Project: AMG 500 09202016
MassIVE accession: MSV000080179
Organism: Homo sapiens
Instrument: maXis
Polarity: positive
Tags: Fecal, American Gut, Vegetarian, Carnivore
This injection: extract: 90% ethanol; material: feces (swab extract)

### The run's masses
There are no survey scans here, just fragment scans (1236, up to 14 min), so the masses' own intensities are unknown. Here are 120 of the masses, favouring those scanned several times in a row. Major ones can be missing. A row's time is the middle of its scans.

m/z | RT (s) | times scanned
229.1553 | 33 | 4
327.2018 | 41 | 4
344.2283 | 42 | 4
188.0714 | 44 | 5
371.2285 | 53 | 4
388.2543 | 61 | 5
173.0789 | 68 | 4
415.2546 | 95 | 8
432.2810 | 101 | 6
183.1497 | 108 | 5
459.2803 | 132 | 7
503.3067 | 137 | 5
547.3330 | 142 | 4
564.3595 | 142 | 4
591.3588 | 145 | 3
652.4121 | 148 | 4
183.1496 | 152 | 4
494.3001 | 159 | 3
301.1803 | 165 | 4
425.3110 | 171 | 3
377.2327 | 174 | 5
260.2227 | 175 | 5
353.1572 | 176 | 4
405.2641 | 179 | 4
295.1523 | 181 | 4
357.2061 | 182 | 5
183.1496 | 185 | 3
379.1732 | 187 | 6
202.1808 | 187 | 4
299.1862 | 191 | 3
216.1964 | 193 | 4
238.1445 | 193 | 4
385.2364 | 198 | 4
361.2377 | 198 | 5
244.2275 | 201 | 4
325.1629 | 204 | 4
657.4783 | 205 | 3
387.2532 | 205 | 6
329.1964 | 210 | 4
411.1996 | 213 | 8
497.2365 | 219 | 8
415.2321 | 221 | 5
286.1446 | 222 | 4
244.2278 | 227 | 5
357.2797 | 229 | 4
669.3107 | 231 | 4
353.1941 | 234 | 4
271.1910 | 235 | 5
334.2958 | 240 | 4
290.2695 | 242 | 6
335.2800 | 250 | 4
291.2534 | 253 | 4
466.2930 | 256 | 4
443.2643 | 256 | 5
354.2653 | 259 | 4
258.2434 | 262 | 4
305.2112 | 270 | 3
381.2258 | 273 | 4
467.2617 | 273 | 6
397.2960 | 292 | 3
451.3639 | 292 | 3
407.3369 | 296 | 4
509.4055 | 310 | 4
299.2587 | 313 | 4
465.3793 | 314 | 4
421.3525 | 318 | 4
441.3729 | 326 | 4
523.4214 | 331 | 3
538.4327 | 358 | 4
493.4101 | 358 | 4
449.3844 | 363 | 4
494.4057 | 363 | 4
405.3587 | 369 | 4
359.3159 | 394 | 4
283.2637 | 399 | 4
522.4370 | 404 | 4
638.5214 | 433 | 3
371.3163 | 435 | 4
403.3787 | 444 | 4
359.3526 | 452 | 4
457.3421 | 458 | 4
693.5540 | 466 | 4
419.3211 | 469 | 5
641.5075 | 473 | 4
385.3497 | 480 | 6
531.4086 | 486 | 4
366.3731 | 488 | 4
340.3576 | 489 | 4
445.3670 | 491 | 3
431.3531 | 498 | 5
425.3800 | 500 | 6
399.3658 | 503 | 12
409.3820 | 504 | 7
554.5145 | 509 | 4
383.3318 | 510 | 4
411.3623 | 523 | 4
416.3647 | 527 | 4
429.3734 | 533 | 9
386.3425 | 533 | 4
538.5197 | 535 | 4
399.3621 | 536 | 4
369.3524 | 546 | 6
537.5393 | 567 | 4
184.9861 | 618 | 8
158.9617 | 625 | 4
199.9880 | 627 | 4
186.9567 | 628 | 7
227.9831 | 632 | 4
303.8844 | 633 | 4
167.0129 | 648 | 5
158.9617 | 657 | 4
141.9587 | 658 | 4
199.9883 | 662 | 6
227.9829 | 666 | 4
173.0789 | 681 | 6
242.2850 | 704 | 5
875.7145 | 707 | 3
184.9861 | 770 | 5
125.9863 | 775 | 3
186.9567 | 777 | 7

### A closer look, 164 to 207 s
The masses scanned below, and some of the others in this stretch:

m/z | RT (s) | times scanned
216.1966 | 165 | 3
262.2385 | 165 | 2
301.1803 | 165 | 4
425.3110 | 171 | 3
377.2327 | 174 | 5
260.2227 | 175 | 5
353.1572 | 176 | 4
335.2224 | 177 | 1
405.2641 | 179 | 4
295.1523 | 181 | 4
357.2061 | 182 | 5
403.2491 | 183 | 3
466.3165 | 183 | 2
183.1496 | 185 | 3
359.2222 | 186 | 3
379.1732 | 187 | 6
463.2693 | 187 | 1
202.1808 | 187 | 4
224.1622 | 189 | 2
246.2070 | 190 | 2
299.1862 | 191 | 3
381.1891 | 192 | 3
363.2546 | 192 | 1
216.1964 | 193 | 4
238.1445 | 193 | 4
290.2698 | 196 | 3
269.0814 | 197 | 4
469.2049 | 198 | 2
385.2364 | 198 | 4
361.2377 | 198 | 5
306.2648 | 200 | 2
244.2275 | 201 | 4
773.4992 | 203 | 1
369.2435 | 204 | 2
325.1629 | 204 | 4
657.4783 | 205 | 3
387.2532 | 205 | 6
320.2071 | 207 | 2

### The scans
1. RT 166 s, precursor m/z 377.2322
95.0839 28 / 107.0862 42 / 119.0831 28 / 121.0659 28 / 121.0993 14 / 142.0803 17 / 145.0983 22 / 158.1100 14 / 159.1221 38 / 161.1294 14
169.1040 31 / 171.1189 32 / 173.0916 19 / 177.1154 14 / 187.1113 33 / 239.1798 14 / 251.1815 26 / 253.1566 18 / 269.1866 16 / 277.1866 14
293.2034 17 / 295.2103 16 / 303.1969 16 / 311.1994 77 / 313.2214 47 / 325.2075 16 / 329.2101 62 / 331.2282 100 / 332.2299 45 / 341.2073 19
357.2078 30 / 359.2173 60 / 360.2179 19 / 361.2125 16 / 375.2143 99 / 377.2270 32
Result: The ion is C22H33O5+.

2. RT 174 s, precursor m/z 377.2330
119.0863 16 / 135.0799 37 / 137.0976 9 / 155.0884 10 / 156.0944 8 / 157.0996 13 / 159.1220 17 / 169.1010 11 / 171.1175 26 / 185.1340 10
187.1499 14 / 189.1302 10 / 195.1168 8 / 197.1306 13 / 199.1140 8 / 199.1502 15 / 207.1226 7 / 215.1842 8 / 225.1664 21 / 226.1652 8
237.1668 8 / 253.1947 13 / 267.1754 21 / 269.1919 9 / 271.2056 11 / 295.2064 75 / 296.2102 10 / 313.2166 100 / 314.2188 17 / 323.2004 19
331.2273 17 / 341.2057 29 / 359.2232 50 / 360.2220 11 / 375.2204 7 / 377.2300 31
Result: The ion is C22H33O5+. Estimated probability 0.99.
Annotated peaks: m/z 377.2300 C22H33O5+ (precursor) | m/z 359.2232 C22H31O4+ loss of H2O | m/z 331.2273 C21H31O3+ loss of CH2O2 | m/z 323.2004 C22H27O2+ loss of 3 H2O | m/z 313.2166 C21H29O2+ loss of CH2O2 + H2O | m/z 295.2064 C21H27O+ | m/z 271.2056 C19H27O+ | m/z 267.1754 C19H23O+ | m/z 253.1947 C19H25+ | m/z 207.1226 C9H19O5+ | m/z 195.1168 C15H15+ | m/z 171.1175 C13H15+ | m/z 169.1010 C13H13+ | m/z 135.0799 C9H11O+ | m/z 119.0863 C9H11+

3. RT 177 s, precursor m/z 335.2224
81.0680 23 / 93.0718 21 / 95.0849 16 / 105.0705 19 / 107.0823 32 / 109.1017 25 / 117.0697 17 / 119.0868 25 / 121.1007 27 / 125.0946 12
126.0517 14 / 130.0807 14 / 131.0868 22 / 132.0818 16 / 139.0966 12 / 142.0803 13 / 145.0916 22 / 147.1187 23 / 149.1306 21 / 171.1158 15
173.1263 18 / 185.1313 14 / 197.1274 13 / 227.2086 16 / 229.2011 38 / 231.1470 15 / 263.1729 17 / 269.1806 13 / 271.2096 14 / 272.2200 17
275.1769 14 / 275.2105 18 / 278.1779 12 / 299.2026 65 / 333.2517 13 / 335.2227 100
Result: C20H31O4+; most likely C20H30O4 as [M+H]+. No structure assigned. Much of the strong signal is not assigned to this ion.

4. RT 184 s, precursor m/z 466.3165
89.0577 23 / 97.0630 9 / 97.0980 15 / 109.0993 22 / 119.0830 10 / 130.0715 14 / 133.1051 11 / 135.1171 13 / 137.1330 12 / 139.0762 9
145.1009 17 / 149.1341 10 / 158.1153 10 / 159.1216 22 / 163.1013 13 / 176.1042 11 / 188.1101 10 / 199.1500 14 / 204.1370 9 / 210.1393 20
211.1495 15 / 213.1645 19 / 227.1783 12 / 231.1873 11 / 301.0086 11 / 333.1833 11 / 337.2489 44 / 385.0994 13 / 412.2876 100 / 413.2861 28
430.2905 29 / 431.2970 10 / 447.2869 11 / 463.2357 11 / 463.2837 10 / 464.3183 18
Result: C26H44NO6+; most likely C26H40O6 as [M+NH4]+. No structure assigned.

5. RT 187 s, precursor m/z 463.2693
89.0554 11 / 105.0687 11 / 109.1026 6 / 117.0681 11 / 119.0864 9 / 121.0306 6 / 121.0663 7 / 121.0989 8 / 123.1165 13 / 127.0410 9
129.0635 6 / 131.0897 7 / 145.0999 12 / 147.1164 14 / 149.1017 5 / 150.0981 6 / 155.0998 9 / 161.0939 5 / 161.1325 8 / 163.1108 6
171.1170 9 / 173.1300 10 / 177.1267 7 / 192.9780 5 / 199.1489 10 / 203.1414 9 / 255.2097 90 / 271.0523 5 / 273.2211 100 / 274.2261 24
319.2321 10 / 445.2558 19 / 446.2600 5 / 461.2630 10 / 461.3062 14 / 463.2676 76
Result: The ion is C26H39O7+. Estimated probability 0.95. Likely class: Prenol lipids.
Annotated peaks: m/z 445.2558 C26H37O6+ loss of H2O | m/z 273.2211 C19H29O+ | m/z 255.2097 C19H27+ | m/z 199.1489 C15H19+ | m/z 177.1267 C12H17O+ | m/z 171.1170 C13H15+ | m/z 163.1108 C11H15O+ | m/z 161.1325 C12H17+ | m/z 147.1164 C11H15+ | m/z 123.1165 C9H15+ | m/z 105.0687 C8H9+

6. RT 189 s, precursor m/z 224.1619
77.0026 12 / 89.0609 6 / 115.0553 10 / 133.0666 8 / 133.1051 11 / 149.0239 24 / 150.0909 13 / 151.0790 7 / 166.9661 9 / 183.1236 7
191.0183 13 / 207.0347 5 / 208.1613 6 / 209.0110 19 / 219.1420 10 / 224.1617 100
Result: Tentative composition C11H23NNaO2+. This ion alone may not settle the call.

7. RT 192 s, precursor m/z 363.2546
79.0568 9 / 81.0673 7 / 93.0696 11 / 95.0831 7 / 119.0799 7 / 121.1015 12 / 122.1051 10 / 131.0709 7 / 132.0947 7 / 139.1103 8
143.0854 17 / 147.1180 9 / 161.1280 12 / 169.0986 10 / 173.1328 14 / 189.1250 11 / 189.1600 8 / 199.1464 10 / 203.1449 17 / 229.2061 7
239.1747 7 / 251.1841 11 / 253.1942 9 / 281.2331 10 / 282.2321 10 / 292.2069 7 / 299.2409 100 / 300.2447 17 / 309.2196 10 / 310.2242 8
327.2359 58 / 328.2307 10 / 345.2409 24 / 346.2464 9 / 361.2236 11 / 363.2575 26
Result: The ion is C22H35O4+. A better scan would help confirm this.

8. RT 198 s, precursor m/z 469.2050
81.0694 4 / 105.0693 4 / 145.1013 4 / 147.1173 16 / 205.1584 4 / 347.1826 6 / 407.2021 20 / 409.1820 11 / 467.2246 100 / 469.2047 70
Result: Tentative composition C21H34NaO10+. This ion alone may not settle the call.

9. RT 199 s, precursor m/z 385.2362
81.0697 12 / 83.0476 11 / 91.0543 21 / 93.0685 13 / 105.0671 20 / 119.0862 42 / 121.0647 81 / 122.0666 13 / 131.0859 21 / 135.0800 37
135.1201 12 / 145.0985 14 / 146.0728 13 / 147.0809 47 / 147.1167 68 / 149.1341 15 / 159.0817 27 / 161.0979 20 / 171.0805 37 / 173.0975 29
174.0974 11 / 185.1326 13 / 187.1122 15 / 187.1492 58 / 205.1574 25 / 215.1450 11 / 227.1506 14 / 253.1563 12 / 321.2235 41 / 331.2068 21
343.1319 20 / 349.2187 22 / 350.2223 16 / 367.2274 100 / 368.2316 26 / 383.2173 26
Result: C24H33O4+; most likely C24H32O4 as [M+H]+. No structure assigned. Estimated probability 0.79. Likely class: Steroids and steroid derivatives.
Annotated peaks: m/z 367.2274 C24H31O3+ loss of H2O | m/z 350.2223 C24H30O2+• | m/z 331.2068 C24H27O+ loss of 3 H2O | m/z 205.1574 C14H21O+ | m/z 187.1122 C13H15O+ | m/z 185.1326 C14H17+ | m/z 171.0805 C12H11O+ | m/z 147.1167 C11H15+ | m/z 147.0809 C10H11O+ | m/z 146.0728 C10H10O+• | m/z 135.0800 C9H11O+ | m/z 131.0859 C10H11+ | m/z 121.0647 C8H9O+ | m/z 119.0862 C9H11+ | m/z 91.0543 C7H7+ | m/z 81.0697 C6H9+

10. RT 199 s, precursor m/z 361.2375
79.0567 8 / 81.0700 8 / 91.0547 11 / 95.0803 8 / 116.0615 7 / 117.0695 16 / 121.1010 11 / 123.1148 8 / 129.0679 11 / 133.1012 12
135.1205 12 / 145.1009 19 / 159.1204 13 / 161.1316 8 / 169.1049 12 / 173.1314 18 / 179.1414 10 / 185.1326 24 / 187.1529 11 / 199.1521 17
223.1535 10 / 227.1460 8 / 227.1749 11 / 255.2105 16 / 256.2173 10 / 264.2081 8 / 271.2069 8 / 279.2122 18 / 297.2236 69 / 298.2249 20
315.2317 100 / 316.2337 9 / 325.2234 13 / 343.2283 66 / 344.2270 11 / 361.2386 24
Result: The ion is C22H33O4+. A better scan would help confirm this.

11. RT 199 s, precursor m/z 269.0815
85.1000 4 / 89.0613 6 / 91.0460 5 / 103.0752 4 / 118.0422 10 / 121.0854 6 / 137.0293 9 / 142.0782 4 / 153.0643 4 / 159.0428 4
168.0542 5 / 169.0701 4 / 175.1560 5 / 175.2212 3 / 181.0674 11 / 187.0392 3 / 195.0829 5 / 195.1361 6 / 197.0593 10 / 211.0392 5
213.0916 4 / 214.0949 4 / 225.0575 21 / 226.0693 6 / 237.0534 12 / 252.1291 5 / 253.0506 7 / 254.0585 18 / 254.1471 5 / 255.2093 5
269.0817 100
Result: The ion is C16H13O4+.

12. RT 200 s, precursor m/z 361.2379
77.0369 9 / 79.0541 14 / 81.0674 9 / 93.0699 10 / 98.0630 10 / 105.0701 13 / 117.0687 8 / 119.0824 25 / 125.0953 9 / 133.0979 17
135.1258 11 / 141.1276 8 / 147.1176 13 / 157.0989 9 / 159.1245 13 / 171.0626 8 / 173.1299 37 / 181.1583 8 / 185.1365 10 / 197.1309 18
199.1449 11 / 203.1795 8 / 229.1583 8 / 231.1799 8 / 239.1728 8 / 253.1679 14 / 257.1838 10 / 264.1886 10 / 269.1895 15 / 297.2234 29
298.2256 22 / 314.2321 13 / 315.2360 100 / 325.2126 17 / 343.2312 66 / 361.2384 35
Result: The ion is C22H33O4+.

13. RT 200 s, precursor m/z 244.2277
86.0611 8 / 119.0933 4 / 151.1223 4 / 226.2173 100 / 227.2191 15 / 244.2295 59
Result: Candidate ion formulas, none certain: C14H30NO2+, score 0.90. Top candidate: [M+H]+ of C14H29NO2. Precursor loses H2O to 226.2173.

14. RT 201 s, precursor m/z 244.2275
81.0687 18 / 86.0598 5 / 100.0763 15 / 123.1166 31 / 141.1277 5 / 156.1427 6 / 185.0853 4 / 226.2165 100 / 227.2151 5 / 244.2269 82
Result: C14H30NO2+; most likely C14H29NO2 as [M+H]+. No structure assigned. Estimated probability 0.89.
Annotated peaks: m/z 244.2269 C14H30NO2+ (precursor) | m/z 226.2165 C14H28NO+ loss of H2O | m/z 141.1277 C9H17O+ | m/z 123.1166 C9H15+ | m/z 100.0763 C5H10NO+ | m/z 86.0598 C4H8NO+

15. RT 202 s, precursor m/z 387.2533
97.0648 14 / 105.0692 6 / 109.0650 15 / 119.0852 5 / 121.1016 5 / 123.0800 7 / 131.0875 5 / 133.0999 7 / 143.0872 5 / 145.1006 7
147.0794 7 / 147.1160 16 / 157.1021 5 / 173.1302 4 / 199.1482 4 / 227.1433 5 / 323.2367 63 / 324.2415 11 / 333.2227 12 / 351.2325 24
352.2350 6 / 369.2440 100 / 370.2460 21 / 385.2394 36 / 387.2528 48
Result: C24H35O4+; most likely C24H34O4 as [M+H]+. No structure assigned.

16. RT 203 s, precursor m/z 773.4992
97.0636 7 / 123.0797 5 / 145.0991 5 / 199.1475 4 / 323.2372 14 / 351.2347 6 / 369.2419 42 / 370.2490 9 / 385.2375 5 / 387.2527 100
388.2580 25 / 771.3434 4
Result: Appears at about the same time as scan 15, and the two masses fit one molecule, C24H34O4, as [M+H]+ there and [2M+H]+ here. So this ion is probably C48H69O8+.
Annotated peaks: m/z 387.2527 C24H35O4+ | m/z 385.2375 C24H33O4+ | m/z 369.2419 C24H33O3+ | m/z 323.2372 C23H31O+ | m/z 199.1475 C15H19+ | m/z 123.0797 C8H11O+

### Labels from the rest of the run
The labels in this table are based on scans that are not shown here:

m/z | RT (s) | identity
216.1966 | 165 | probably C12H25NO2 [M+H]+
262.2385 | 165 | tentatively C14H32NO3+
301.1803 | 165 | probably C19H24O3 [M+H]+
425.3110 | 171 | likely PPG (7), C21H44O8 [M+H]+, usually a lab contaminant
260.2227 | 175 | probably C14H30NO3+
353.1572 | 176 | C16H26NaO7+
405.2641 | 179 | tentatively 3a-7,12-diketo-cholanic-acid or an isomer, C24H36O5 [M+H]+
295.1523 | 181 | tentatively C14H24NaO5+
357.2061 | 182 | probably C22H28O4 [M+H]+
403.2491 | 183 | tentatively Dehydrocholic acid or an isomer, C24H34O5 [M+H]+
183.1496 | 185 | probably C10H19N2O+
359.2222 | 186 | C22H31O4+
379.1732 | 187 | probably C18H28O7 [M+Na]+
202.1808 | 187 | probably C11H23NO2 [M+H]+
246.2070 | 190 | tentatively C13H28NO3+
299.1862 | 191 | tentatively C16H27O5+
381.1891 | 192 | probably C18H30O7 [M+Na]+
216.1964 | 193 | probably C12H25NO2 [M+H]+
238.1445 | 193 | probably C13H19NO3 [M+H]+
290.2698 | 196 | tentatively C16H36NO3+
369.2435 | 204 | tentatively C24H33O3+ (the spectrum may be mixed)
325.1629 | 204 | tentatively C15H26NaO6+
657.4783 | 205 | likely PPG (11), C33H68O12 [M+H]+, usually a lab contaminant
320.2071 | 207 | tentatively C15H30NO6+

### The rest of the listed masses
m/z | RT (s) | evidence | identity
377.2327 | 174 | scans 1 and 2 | probably C22H33O5+
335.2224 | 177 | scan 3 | probably C20H30O4 [M+H]+ (the spectrum may be mixed)
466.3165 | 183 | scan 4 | probably C26H40O6 [M+NH4]+
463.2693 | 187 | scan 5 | C26H39O7+
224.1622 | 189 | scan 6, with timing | probably [M+Na]+ of the molecule that gives 202.1808 (C11H23NO2)
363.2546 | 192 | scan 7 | probably C22H35O4+
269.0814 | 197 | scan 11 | probably C16H13O4+
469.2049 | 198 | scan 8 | tentatively C21H34NaO10+
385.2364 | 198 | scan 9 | probably C24H32O4 [M+H]+
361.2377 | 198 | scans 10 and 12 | probably C22H33O4+
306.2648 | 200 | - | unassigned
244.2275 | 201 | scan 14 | probably C14H29NO2 [M+H]+
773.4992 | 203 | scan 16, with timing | probably [2M+H]+ of the molecule that gives 387.2532 (C24H34O4)
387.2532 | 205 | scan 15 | probably C24H34O4 [M+H]+

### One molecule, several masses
- At 187 s, 2 masses probably come from one molecule, C11H23NO2: 202.1808 [M+H]+ and 224.1622 [M+Na]+.
- At 205 s, 2 masses probably come from one molecule, C24H34O4: 387.2532 [M+H]+ and 773.4992 [2M+H]+.